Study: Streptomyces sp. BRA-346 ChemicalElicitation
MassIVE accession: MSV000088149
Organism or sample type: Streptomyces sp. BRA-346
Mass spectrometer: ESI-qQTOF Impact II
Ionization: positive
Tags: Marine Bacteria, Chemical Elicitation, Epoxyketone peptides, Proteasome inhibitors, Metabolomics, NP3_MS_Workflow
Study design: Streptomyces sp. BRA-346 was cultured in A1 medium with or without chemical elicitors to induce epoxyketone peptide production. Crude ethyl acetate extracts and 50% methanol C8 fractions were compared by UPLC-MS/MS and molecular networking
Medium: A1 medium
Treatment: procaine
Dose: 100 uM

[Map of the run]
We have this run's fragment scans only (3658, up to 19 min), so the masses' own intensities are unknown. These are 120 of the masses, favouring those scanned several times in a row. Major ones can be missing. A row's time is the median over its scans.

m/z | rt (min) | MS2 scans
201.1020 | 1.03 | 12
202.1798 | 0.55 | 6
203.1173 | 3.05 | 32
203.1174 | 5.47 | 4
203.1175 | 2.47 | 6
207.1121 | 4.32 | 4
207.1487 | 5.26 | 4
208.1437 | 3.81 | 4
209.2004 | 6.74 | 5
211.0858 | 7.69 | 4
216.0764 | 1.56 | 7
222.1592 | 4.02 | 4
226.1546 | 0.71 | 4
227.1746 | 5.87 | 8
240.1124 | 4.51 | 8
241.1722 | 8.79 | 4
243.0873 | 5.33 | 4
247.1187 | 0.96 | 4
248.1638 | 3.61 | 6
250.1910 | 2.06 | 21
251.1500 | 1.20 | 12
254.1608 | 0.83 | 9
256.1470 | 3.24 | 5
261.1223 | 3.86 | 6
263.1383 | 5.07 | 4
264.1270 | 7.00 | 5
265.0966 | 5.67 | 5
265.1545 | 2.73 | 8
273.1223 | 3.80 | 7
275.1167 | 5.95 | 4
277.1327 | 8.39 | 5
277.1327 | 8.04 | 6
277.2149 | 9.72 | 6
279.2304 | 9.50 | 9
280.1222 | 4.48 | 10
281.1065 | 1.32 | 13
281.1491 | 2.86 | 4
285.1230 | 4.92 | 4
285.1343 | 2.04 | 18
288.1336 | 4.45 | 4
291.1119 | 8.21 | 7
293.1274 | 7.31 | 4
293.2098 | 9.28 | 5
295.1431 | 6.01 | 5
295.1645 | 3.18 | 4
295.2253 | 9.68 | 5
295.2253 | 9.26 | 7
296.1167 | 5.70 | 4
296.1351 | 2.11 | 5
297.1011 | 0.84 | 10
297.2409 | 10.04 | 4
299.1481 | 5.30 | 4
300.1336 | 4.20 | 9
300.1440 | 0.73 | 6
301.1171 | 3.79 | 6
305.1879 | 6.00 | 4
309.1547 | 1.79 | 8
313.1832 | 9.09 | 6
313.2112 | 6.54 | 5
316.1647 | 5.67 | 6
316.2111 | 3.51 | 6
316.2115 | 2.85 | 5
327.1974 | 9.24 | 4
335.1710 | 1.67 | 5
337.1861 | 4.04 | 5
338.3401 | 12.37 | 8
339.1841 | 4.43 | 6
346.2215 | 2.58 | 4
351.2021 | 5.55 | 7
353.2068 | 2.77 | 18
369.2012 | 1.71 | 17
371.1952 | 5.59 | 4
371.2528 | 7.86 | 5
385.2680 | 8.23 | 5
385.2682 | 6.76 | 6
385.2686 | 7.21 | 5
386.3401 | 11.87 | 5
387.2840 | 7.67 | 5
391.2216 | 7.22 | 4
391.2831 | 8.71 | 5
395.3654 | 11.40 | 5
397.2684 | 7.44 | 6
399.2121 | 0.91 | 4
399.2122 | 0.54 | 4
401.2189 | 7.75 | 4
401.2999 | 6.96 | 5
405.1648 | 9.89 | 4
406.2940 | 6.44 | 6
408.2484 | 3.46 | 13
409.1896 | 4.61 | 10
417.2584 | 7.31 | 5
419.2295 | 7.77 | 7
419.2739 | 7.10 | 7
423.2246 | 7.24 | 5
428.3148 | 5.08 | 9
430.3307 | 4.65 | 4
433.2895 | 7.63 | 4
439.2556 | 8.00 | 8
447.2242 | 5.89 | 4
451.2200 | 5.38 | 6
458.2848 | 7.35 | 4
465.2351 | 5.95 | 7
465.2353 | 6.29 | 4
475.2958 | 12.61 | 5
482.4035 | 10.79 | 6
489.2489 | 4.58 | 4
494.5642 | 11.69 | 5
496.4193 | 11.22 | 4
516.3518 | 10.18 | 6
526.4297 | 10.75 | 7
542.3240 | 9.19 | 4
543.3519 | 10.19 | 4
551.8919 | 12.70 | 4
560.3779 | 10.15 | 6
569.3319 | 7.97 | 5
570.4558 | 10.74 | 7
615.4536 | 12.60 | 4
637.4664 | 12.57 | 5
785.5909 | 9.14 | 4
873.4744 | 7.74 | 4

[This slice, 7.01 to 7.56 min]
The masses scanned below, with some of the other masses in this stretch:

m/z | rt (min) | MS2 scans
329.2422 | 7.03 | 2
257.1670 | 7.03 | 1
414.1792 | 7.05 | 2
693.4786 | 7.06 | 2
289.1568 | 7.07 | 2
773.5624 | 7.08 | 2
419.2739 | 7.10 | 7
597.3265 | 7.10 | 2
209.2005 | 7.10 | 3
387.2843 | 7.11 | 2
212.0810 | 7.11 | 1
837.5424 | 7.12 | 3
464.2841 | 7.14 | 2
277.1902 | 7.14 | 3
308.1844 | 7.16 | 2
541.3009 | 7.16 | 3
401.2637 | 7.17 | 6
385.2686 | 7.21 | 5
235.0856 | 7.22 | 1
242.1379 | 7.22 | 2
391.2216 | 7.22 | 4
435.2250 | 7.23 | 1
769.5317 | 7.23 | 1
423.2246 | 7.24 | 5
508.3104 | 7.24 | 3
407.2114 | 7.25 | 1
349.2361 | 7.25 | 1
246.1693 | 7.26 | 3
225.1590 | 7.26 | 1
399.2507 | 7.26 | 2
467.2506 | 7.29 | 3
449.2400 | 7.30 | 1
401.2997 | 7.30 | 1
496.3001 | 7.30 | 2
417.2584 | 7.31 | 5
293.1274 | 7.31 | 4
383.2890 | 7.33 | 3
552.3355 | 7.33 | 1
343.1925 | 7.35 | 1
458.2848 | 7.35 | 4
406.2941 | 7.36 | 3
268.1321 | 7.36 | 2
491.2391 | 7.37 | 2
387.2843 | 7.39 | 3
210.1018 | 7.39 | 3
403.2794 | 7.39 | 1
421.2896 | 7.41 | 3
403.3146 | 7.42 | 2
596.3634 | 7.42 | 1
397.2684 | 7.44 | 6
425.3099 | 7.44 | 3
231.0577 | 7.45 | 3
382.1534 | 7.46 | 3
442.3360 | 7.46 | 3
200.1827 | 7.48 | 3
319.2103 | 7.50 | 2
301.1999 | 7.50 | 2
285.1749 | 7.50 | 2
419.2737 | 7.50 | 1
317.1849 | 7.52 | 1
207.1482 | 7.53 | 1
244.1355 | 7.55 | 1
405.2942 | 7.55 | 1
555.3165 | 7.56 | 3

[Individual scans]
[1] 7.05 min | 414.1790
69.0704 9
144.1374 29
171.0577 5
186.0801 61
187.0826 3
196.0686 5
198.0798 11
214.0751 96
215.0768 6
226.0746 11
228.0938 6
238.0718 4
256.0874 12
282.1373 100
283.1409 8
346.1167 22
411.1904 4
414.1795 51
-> Neutral losses: C5H8 to 346.1167, C5H8O4 to 282.1373. Small ions: 69.0704 C5H9+. No formula scored well. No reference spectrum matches.

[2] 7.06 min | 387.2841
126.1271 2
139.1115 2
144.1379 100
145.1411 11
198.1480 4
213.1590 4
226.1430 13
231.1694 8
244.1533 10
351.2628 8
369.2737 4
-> The ion is C20H39N2O5+. Likely class: Carboxylic acids and derivatives.
Peaks:
- 351.2628 C20H35N2O3+
- 244.1533 C12H22NO4+
- 231.1694 C11H23N2O3+
- 226.1430 C12H20NO3+
- 198.1480 C11H20NO2+
- 144.1379 C8H18NO+

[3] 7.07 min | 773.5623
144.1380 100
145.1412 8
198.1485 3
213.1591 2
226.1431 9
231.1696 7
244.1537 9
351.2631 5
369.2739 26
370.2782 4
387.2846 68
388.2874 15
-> Tentative composition C40H77N4O10+. Another ion of the same compound would help confirm this.
Peaks:
- 387.2846 C20H39N2O5+
- 369.2739 C20H37N2O4+
- 351.2631 C20H35N2O3+
- 244.1537 C12H22NO4+
- 231.1696 C11H23N2O3+
- 226.1431 C12H20NO3+
- 144.1380 C8H18NO+

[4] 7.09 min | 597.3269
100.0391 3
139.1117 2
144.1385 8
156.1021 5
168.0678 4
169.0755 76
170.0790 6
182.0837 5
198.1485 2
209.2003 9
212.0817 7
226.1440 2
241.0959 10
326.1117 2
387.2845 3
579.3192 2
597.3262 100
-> Small ions: 156.1021 C8H14NO2+, 144.1385 C8H18NO+. Tentative formulas, best first: C32H45N4O7+ 0.12. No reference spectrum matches.

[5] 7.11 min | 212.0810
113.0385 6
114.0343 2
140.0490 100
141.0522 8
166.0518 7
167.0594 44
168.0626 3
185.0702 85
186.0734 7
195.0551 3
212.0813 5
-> The ion is C12H10N3O+.
Peaks:
- 212.0813 C12H10N3O+ precursor
- 185.0702 C11H9N2O+
- 167.0594 C11H7N2+
- 140.0490 C10H6N+
- 113.0385 C9H5+

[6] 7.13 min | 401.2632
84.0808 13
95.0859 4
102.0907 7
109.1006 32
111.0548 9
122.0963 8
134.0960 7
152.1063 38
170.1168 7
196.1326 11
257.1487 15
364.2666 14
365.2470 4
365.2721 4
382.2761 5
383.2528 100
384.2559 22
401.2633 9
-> The ion is C20H37N2O6+. May be an in-source fragment.
Peaks:
- 401.2633 C20H37N2O6+ precursor
- 383.2528 C20H35N2O5+
- 257.1487 C12H21N2O4+
- 196.1326 C11H18NO2+
- 170.1168 C9H16NO2+
- 152.1063 C9H14NO+
- 134.0960 C9H12N+
- 122.0963 C8H12N+
- 111.0548 C5H7N2O+
- 109.1006 C8H13+
- 102.0907 C5H12NO+
- 84.0808 C5H10N+

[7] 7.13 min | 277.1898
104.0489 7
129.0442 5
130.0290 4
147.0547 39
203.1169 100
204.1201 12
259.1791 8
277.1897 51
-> C16H25N2O2+; most likely C16H24N2O2 as [M+H]+. No structure assigned.
Peaks:
- 277.1897 C16H25N2O2+ precursor
- 259.1791 C16H23N2O+
- 203.1169 C12H15N2O+
- 147.0547 C8H7N2O+
- 129.0442 C8H5N2+
- 104.0489 C7H6N+
Structure candidates for C16H24N2O2 [M+H]+, most likely first:
- CCCCN(CCCC)C(=N)c1ccccc1C(=O)O (in silico) 14%
- CCCCN(C=Nc1ccccc1C(=O)O)CCCC (in silico) 5%
- 3,3-dibutoxyisoindol-1-amine, CCCCOC1(OCCCC)N=C(N)c2ccccc21 4%
- something else 77%

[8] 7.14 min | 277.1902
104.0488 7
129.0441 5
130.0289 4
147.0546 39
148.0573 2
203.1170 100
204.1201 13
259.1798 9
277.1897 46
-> C16H25N2O2+; most likely C16H24N2O2 as [M+H]+. No structure assigned.
Peaks:
- 277.1897 C16H25N2O2+ precursor
- 259.1798 C16H23N2O+
- 203.1170 C12H15N2O+
- 147.0546 C8H7N2O+
- 129.0441 C8H5N2+
- 104.0488 C7H6N+
Structure candidates for C16H24N2O2 [M+H]+, most likely first:
- CCCCN(CCCC)C(=N)c1ccccc1C(=O)O (in silico) 14%
- CCCCN(C=Nc1ccccc1C(=O)O)CCCC (in silico) 5%
- 3,3-dibutoxyisoindol-1-amine, CCCCOC1(OCCCC)N=C(N)c2ccccc21 4%
- something else 77%

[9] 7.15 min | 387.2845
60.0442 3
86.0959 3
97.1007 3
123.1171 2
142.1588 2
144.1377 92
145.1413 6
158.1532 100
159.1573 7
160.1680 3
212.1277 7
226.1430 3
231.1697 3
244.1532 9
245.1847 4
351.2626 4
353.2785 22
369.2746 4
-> The ion is C20H39N2O5+. Likely class: Carboxylic acids and derivatives.
Peaks:
- 369.2746 C20H37N2O4+
- 351.2626 C20H35N2O3+
- 244.1532 C12H22NO4+
- 212.1277 C11H18NO3+
- 158.1532 C9H20NO+
- 144.1377 C8H18NO+

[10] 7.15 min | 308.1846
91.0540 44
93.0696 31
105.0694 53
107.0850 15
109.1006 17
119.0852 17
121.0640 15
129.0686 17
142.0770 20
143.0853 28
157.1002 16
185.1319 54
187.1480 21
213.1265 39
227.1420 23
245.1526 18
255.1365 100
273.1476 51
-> The ion is C17H26NO4+.
Peaks:
- 273.1476 C17H21O3+
- 255.1365 C17H19O2+
- 245.1526 C16H21O2+
- 227.1420 C16H19O+
- 213.1265 C15H17O+
- 187.1480 C14H19+
- 185.1319 C14H17+
- 157.1002 C12H13+
- 143.0853 C11H11+
- 142.0770 C11H10+•
- 129.0686 C10H9+
- 121.0640 C8H9O+
- 119.0852 C9H11+
- 109.1006 C8H13+
- 107.0850 C8H11+
- 105.0694 C8H9+
- 93.0696 C7H9+
- 91.0540 C7H7+

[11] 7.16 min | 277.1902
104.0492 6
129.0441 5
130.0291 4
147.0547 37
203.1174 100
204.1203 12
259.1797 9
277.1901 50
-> C16H25N2O2+; most likely C16H24N2O2 as [M+H]+. No structure assigned.
Peaks:
- 277.1901 C16H25N2O2+ precursor
- 259.1797 C16H23N2O+
- 203.1174 C12H15N2O+
- 147.0547 C8H7N2O+
- 129.0441 C8H5N2+
- 104.0492 C7H6N+
Structure candidates for C16H24N2O2 [M+H]+, most likely first:
- CCCCN(CCCC)C(=N)c1ccccc1C(=O)O (in silico) 14%
- CCCCN(C=Nc1ccccc1C(=O)O)CCCC (in silico) 5%
- 3,3-dibutoxyisoindol-1-amine, CCCCOC1(OCCCC)N=C(N)c2ccccc21 4%
- something else 77%

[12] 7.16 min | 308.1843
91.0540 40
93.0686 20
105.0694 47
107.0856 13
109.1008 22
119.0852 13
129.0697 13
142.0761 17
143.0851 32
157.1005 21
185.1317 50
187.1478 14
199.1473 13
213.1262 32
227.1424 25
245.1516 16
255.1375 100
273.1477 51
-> The ion is C17H26NO4+.
Peaks:
- 273.1477 C17H21O3+
- 255.1375 C17H19O2+
- 245.1516 C16H21O2+
- 227.1424 C16H19O+
- 213.1262 C15H17O+
- 199.1473 C15H19+
- 187.1478 C14H19+
- 185.1317 C14H17+
- 157.1005 C12H13+
- 143.0851 C11H11+
- 142.0761 C11H10+•
- 129.0697 C10H9+
- 119.0852 C9H11+
- 109.1008 C8H13+
- 107.0856 C8H11+
- 105.0694 C8H9+
- 93.0686 C7H9+
- 91.0540 C7H7+

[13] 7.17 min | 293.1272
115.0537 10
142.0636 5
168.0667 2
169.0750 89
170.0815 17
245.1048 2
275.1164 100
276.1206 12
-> C18H17N2O2+; most likely C18H16N2O2 as [M+H]+. No structure assigned.
Peaks:
- 275.1164 C18H15N2O+
- 169.0750 C11H9N2+
- 142.0636 C10H8N+
- 115.0537 C9H7+
Structure candidates for C18H16N2O2 [M+H]+, most likely first:
- [5-[hydroxy(phenyl)methyl]pyrazin-2-yl]-phenylmethanol, OC(c1ccccc1)c1cnc(C(O)c2ccccc2)cn1 38%
- something else 62%

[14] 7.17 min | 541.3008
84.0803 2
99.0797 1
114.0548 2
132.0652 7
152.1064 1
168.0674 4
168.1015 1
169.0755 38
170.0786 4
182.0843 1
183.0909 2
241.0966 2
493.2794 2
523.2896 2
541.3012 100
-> Small ions: 132.0652 C5H10NO3+. Tentative formulas, best first: C29H41N4O6+ 0.10. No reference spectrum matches.

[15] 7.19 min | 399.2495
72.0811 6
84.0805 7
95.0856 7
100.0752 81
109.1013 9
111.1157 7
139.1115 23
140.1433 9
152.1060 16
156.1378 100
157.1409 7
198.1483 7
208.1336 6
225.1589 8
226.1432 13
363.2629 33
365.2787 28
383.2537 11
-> Tentative composition C20H35N2O6+. Another ion of the same compound would help confirm this.
Peaks:
- 226.1432 C12H20NO3+
- 225.1589 C12H21N2O2+
- 208.1336 C12H18NO2+
- 198.1483 C11H20NO2+
- 156.1378 C9H18NO+
- 152.1060 C9H14NO+
- 140.1433 C9H18N+
- 139.1115 C9H15O+
- 111.1157 C8H15+
- 109.1013 C8H13+
- 100.0752 C5H10NO+
- 95.0856 C7H11+
- 84.0805 C5H10N+
- 72.0811 C4H10N+

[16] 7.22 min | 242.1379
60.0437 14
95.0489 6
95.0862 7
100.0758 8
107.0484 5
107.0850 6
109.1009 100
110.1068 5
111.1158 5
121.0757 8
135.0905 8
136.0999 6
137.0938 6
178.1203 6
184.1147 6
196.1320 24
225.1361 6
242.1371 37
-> The ion is C12H20NO4+. Likely class: Carboxylic acids and derivatives.
Peaks:
- 242.1371 C12H20NO4+ precursor
- 196.1320 C11H18NO2+
- 111.1158 C8H15+
- 109.1009 C8H13+
- 107.0850 C8H11+
- 107.0484 C7H7O+
- 100.0758 C5H10NO+
- 95.0862 C7H11+
- 95.0489 C6H7O+
- 60.0437 C2H6NO+

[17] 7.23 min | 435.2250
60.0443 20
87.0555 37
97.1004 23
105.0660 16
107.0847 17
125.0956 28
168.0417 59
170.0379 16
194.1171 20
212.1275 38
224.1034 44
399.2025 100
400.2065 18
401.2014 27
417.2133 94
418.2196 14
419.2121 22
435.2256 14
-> Neutral losses: H2O to 417.2133, 2 H2O to 399.2025. Small ions: 107.0847 C8H11+, 97.1004 C7H13+, 87.0555 C3H7N2O+, 60.0443 C2H6NO+. No formula scored well. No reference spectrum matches.

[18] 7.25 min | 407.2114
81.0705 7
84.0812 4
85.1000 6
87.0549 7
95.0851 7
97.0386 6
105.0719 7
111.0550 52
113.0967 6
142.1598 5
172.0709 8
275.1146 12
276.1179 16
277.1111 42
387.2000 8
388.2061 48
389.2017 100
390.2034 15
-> Neutral losses: H2O to 389.2017. Small ions: 113.0967 C7H13O+, 111.0550 C5H7N2O+, 95.0851 C7H11+, 87.0549 C3H7N2O+, 85.1000 C6H13+, 81.0705 C6H9+. No formula scored well. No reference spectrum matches.

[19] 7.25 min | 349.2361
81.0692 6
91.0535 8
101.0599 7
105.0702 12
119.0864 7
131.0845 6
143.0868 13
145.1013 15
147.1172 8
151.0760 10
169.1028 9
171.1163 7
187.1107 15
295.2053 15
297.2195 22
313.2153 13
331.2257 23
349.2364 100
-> C21H33O4+; most likely C21H32O4 as [M+H]+. No structure assigned. Likely class: Steroids and steroid derivatives.
Peaks:
- 349.2364 C21H33O4+ precursor
- 331.2257 C21H31O3+
- 313.2153 C21H29O2+
- 295.2053 C21H27O+
- 187.1107 C13H15O+
- 171.1163 C13H15+
- 151.0760 C9H11O2+
- 147.1172 C11H15+
- 145.1013 C11H13+
- 131.0845 C10H11+
- 105.0702 C8H9+
- 101.0599 C5H9O2+
- 91.0535 C7H7+
- 81.0692 C6H9+
Structure candidates for C21H32O4 [M+H]+, most likely first:
- Alfadolone, CC12CC(=O)C3C(CCC4CC(O)CCC43C)C1CCC2C(=O)CO 43%
- CC(=O)C1(O)CCC2C3CCC4CC(O)CCC4(C)C3C(=O)CC21C 10%
- CC(=O)C1CCC2C3CC=C4CC(O)CC(OO)C4(C)C3CCC12C 5%
- something else 42%

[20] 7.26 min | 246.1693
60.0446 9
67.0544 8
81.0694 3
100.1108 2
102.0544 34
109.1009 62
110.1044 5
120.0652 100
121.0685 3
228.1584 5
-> The ion is C12H24NO4+. Likely class: Carboxylic acids and derivatives.
Peaks:
- 228.1584 C12H22NO3+
- 120.0652 C4H10NO3+
- 109.1009 C8H13+
- 102.0544 C4H8NO2+
- 67.0544 C5H7+
- 60.0446 C2H6NO+

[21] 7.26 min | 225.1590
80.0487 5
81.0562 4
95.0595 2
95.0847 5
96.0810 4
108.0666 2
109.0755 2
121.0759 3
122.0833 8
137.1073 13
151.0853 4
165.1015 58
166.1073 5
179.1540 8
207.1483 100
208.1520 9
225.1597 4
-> C12H21N2O2+; most likely C12H20N2O2 as [M+H]+. No structure assigned. Likely class: Diazines.
Peaks:
- 225.1597 C12H21N2O2+ precursor
- 207.1483 C12H19N2O+
- 179.1540 C11H19N2+
- 165.1015 C9H13N2O+
- 151.0853 C8H11N2O+
- 137.1073 C8H13N2+
- 96.0810 C6H10N+
- 95.0847 C7H11+
- 80.0487 C5H6N+
Structure candidates for C12H20N2O2 [M+H]+, most likely first:
- 6-(2-hydroxybutan-2-yl)-3-(2-methylpropyl)-1H-pyrazin-2-one, CCC(C)(O)c1cnc(CC(C)C)c(=O)[nH]1 24%
- Neoaspergillic acid, CC(C)Cc1ncc(CC(C)C)[n+]([O-])c1O 5%
- Aspergillic acid, CCC(C)c1cnc(CC(C)C)c(=O)n1O 4%
- something else 67%

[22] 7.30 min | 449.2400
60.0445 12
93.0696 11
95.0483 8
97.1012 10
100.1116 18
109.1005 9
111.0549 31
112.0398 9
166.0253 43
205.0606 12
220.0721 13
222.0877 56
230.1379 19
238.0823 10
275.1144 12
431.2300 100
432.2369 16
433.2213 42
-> Neutral losses: H2O to 431.2300. Tentative formulas, best first: C27H33N2O4+ 0.57; C25H34N2NaO4+ 0.09. Top candidate: [M+H]+ of C27H32N2O4. Under C27H33N2O4+: fragment formulas: 431.2300 C27H31N2O3+, 230.1379 C11H20NO4+, 205.0606 C10H9N2O3+, 112.0398 C5H6NO2+, 111.0549 C5H7N2O+, 109.1005 C8H13+, 100.1116 C6H14N+, 97.1012 C7H13+, 95.0483 C6H7O+, 93.0696 C7H9+, 60.0445 C2H6NO+. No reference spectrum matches.

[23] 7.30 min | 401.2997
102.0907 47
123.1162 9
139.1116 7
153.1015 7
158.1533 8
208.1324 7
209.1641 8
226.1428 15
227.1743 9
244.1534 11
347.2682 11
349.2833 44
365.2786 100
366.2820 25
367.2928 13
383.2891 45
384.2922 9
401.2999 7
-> C21H41N2O5+; most likely C21H40N2O5 as [M+H]+. No structure assigned.
Peaks:
- 401.2999 C21H41N2O5+ precursor
- 383.2891 C21H39N2O4+
- 365.2786 C21H37N2O3+
- 347.2682 C21H35N2O2+
- 244.1534 C12H22NO4+
- 227.1743 C12H23N2O2+
- 226.1428 C12H20NO3+
- 209.1641 C12H21N2O+
- 208.1324 C12H18NO2+
- 158.1533 C9H20NO+
- 153.1015 C8H13N2O+
- 139.1116 C9H15O+
- 123.1162 C9H15+
- 102.0907 C5H12NO+

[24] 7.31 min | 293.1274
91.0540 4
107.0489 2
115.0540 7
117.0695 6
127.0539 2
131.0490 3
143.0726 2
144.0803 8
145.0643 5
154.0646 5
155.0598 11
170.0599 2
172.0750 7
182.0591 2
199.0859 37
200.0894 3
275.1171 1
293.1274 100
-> C18H17N2O2+; most likely C18H16N2O2 as [M+H]+. No structure assigned. Likely class: Phenols.
Peaks:
- 293.1274 C18H17N2O2+ precursor
- 199.0859 C12H11N2O+
- 182.0591 C12H8NO+
- 172.0750 C11H10NO+
- 170.0599 C11H8NO+
- 155.0598 C10H7N2+
- 154.0646 C11H8N+
- 145.0643 C10H9O+
- 144.0803 C10H10N+
- 131.0490 C9H7O+
- 127.0539 C10H7+
- 117.0695 C9H9+
- 115.0540 C9H7+
- 107.0489 C7H7O+
- 91.0540 C7H7+
Structure candidates for C18H16N2O2 [M+H]+, most likely first:
- 4-({5-[(4-hydroxyphenyl)methyl]pyrazin-2-yl}methyl)phenol, Oc1ccc(Cc2cnc(Cc3ccc(O)cc3)cn2)cc1 53%
- Lentzeacin C, Oc1ccc(Cc2cncc(Cc3ccc(O)cc3)n2)cc1 4%
- something else 43%

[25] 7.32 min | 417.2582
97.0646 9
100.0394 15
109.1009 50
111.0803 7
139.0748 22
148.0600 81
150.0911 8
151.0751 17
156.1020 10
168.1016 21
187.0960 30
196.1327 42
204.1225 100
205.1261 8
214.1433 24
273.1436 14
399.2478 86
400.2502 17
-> C20H37N2O7+; most likely C20H36N2O7 as [M+H]+. No structure assigned. Likely class: Carboxylic acids and derivatives.
Peaks:
- 399.2478 C20H35N2O6+
- 273.1436 C12H21N2O5+
- 214.1433 C11H20NO3+
- 204.1225 C9H18NO4+
- 196.1327 C11H18NO2+
- 187.0960 C9H15O4+
- 168.1016 C9H14NO2+
- 156.1020 C8H14NO2+
- 151.0751 C9H11O2+
- 150.0911 C9H12NO+
- 148.0600 C5H10NO4+
- 139.0748 C8H11O2+
- 111.0803 C7H11O+
- 109.1009 C8H13+
- 100.0394 C4H6NO2+
- 97.0646 C6H9O+

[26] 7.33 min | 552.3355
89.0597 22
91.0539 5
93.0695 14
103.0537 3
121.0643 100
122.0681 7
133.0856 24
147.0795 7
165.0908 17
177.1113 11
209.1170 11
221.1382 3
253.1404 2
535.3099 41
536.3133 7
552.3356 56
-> [M+NH4]+ of C26H46O11, probably OCCOCCOCCOCCOCCOCCOCCOCCOCCOCCOc1ccccc1. Likely class: Phenol ethers.
Peaks:
- 552.3356 C26H50NO11+ precursor
- 535.3099 C26H47O11+
- 209.1170 C12H17O3+ (piece *CCOCCOCCOc1ccccc1)
- 177.1113 C8H17O4+ (piece *CCOCCOCCOCCO)
- 165.0908 C10H13O2+ (piece *CCOCCOc1ccccc1)
- 147.0795 C10H11O+
- 133.0856 C6H13O3+ (piece *CCOCCOCCO)
- 121.0643 C8H9O+ (piece *CCOc1ccccc1)
- 93.0695 C7H9+
- 91.0539 C7H7+
- 89.0597 C4H9O2+ (piece *CCOCCO)
Structure candidates for C26H46O11 [M+NH4]+, most likely first:
- OCCOCCOCCOCCOCCOCCOCCOCCOCCOCCOc1ccccc1 72%
- something else 28%

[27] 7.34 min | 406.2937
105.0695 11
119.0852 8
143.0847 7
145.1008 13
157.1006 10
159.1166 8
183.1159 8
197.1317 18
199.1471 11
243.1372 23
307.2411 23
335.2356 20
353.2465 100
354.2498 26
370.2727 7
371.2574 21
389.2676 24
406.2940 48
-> The ion is C24H40NO4+. Likely class: Steroids and steroid derivatives.
Peaks:
- 406.2940 C24H40NO4+ precursor
- 389.2676 C24H37O4+
- 371.2574 C24H35O3+
- 370.2727 C24H36NO2+
- 353.2465 C24H33O2+
- 335.2356 C24H31O+
- 307.2411 C23H31+
- 199.1471 C15H19+
- 197.1317 C15H17+
- 183.1159 C14H15+
- 159.1166 C12H15+
- 157.1006 C12H13+
- 145.1008 C11H13+
- 143.0847 C11H11+
- 119.0852 C9H11+
- 105.0695 C8H9+

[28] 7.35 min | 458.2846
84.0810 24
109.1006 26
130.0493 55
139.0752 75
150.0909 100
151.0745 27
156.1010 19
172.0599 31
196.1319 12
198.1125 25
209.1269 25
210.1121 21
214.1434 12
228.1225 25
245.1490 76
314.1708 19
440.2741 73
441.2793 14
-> C22H40N3O7+; most likely C22H39N3O7 as [M+H]+. No structure assigned.
Peaks:
- 440.2741 C22H38N3O6+
- 314.1708 C14H24N3O5+
- 245.1490 C11H21N2O4+
- 228.1225 C11H18NO4+
- 214.1434 C11H20NO3+
- 210.1121 C11H16NO3+
- 209.1269 C11H17N2O2+
- 198.1125 C10H16NO3+
- 196.1319 C11H18NO2+
- 172.0599 C7H10NO4+
- 156.1010 C8H14NO2+
- 151.0745 C9H11O2+
- 150.0909 C9H12NO+
- 139.0752 C8H11O2+
- 130.0493 C5H8NO3+
- 109.1006 C8H13+
- 84.0810 C5H10N+

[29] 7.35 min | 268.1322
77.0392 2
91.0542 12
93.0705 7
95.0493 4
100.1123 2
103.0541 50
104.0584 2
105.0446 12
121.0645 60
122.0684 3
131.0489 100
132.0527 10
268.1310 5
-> The ion is C17H18NO2+. Likely class: Cinnamic acids and derivatives.
Peaks:
- 268.1310 C17H18NO2+ precursor
- 131.0489 C9H7O+
- 121.0645 C8H9O+
- 103.0541 C8H7+
- 95.0493 C6H7O+
- 93.0705 C7H9+
- 91.0542 C7H7+

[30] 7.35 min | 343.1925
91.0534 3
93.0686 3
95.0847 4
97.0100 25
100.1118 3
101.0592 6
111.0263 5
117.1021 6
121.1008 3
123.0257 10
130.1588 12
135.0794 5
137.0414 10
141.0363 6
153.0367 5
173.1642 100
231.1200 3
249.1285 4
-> Small ions: 130.1588 C8H20N+, 117.1021 C5H13N2O+. No formula scored well. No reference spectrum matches.

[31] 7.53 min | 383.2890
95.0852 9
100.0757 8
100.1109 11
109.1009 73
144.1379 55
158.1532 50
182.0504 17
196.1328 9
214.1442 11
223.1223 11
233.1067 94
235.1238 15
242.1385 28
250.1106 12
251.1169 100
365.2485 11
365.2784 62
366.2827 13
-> This mass peaks at the same time as that of scan 23, and together they fit one molecule, C21H40N2O5, as [M+H]+ there and [M+H-H2O]+ here. The ion is then C21H39N2O4+.
Peaks:
- 365.2784 C21H37N2O3+
- 242.1385 C12H20NO4+
- 214.1442 C11H20NO3+
- 196.1328 C11H18NO2+
- 158.1532 C9H20NO+
- 144.1379 C8H18NO+
- 109.1009 C8H13+
- 100.1109 C6H14N+
- 100.0757 C5H10NO+
- 95.0852 C7H11+

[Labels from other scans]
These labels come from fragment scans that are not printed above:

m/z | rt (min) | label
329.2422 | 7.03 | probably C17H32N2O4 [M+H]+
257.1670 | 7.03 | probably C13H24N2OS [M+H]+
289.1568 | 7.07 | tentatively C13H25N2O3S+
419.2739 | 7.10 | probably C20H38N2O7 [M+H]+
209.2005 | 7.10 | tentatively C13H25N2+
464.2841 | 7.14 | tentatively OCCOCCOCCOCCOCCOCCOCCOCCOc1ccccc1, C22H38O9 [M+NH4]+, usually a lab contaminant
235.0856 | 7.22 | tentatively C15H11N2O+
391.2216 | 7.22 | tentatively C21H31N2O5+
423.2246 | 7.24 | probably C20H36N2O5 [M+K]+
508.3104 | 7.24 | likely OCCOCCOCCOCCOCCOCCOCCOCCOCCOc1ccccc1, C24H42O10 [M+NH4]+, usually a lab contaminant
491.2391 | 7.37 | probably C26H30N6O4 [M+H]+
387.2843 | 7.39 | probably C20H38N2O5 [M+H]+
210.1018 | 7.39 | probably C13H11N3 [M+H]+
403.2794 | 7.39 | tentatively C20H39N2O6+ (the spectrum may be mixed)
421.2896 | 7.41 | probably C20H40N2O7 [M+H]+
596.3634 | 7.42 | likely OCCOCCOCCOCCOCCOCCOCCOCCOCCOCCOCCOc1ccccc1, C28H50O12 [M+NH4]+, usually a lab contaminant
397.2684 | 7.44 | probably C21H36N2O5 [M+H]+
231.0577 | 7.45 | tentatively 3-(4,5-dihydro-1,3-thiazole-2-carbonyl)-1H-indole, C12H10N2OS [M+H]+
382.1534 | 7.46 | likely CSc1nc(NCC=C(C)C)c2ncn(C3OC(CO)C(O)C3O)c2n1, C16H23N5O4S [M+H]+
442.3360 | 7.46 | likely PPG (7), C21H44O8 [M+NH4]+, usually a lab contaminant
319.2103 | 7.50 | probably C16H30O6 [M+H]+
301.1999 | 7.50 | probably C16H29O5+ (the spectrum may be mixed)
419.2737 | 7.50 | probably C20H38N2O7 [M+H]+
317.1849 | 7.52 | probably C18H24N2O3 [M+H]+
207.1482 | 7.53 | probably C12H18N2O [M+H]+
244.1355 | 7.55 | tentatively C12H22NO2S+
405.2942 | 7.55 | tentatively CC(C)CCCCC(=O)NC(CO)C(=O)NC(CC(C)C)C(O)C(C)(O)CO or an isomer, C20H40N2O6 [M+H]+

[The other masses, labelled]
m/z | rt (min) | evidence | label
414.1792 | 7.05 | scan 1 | unlabelled
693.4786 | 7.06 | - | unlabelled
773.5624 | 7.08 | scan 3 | tentatively C40H77N4O10+
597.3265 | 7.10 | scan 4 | unlabelled
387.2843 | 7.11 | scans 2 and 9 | C20H39N2O5+
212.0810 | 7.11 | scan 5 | C12H10N3O+
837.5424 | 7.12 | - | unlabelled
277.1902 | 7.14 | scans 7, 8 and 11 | probably C16H24N2O2 [M+H]+
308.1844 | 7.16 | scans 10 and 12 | C17H26NO4+
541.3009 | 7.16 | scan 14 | unlabelled
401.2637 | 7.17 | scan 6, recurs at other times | C20H37N2O6+ (perhaps background, or a peak's tail)
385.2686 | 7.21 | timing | probably [M+H]+ of the molecule that gives 423.2246 (C20H36N2O5)
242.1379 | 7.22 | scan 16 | C12H20NO4+
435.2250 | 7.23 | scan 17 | unlabelled
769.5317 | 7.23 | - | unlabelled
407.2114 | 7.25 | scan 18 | unlabelled
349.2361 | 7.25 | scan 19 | probably C21H32O4 [M+H]+
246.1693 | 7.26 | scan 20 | C12H24NO4+
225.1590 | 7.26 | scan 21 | probably C12H20N2O2 [M+H]+
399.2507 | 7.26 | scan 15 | tentatively C20H35N2O6+
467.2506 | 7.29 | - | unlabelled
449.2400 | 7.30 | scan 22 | unlabelled
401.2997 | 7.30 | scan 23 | probably C21H40N2O5 [M+H]+
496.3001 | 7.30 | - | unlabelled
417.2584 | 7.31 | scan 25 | probably C20H36N2O7 [M+H]+
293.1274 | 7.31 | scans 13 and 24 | probably C18H16N2O2 [M+H]+
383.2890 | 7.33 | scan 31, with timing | probably [M+H-H2O]+ of the molecule that gives 401.2997 (C21H40N2O5)
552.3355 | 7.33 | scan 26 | likely OCCOCCOCCOCCOCCOCCOCCOCCOCCOCCOc1ccccc1, C26H46O11 [M+NH4]+, usually a lab contaminant
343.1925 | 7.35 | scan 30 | unlabelled
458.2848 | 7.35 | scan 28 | probably C22H39N3O7 [M+H]+
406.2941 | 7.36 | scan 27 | C24H40NO4+
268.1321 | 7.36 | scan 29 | C17H18NO2+
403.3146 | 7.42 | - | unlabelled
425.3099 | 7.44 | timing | probably [M+H]+ of the molecule that gives 442.3360 (likely PPG (7)), usually a lab contaminant
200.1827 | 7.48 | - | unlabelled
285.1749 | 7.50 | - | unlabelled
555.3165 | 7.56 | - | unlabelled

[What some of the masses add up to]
- At 7.24 min, 2 masses probably come from one molecule, C20H36N2O5: 423.2246 [M+K]+ and 385.2686 [M+H]+.
- At 7.30 min, 2 masses probably come from one molecule, C21H40N2O5: 401.2997 [M+H]+ and 383.2890 [M+H-H2O]+.
- At 7.46 min, 2 masses probably come from one molecule, likely PPG (7) (C21H44O8), usually a lab contaminant: 442.3360 [M+NH4]+ and 425.3099 [M+H]+.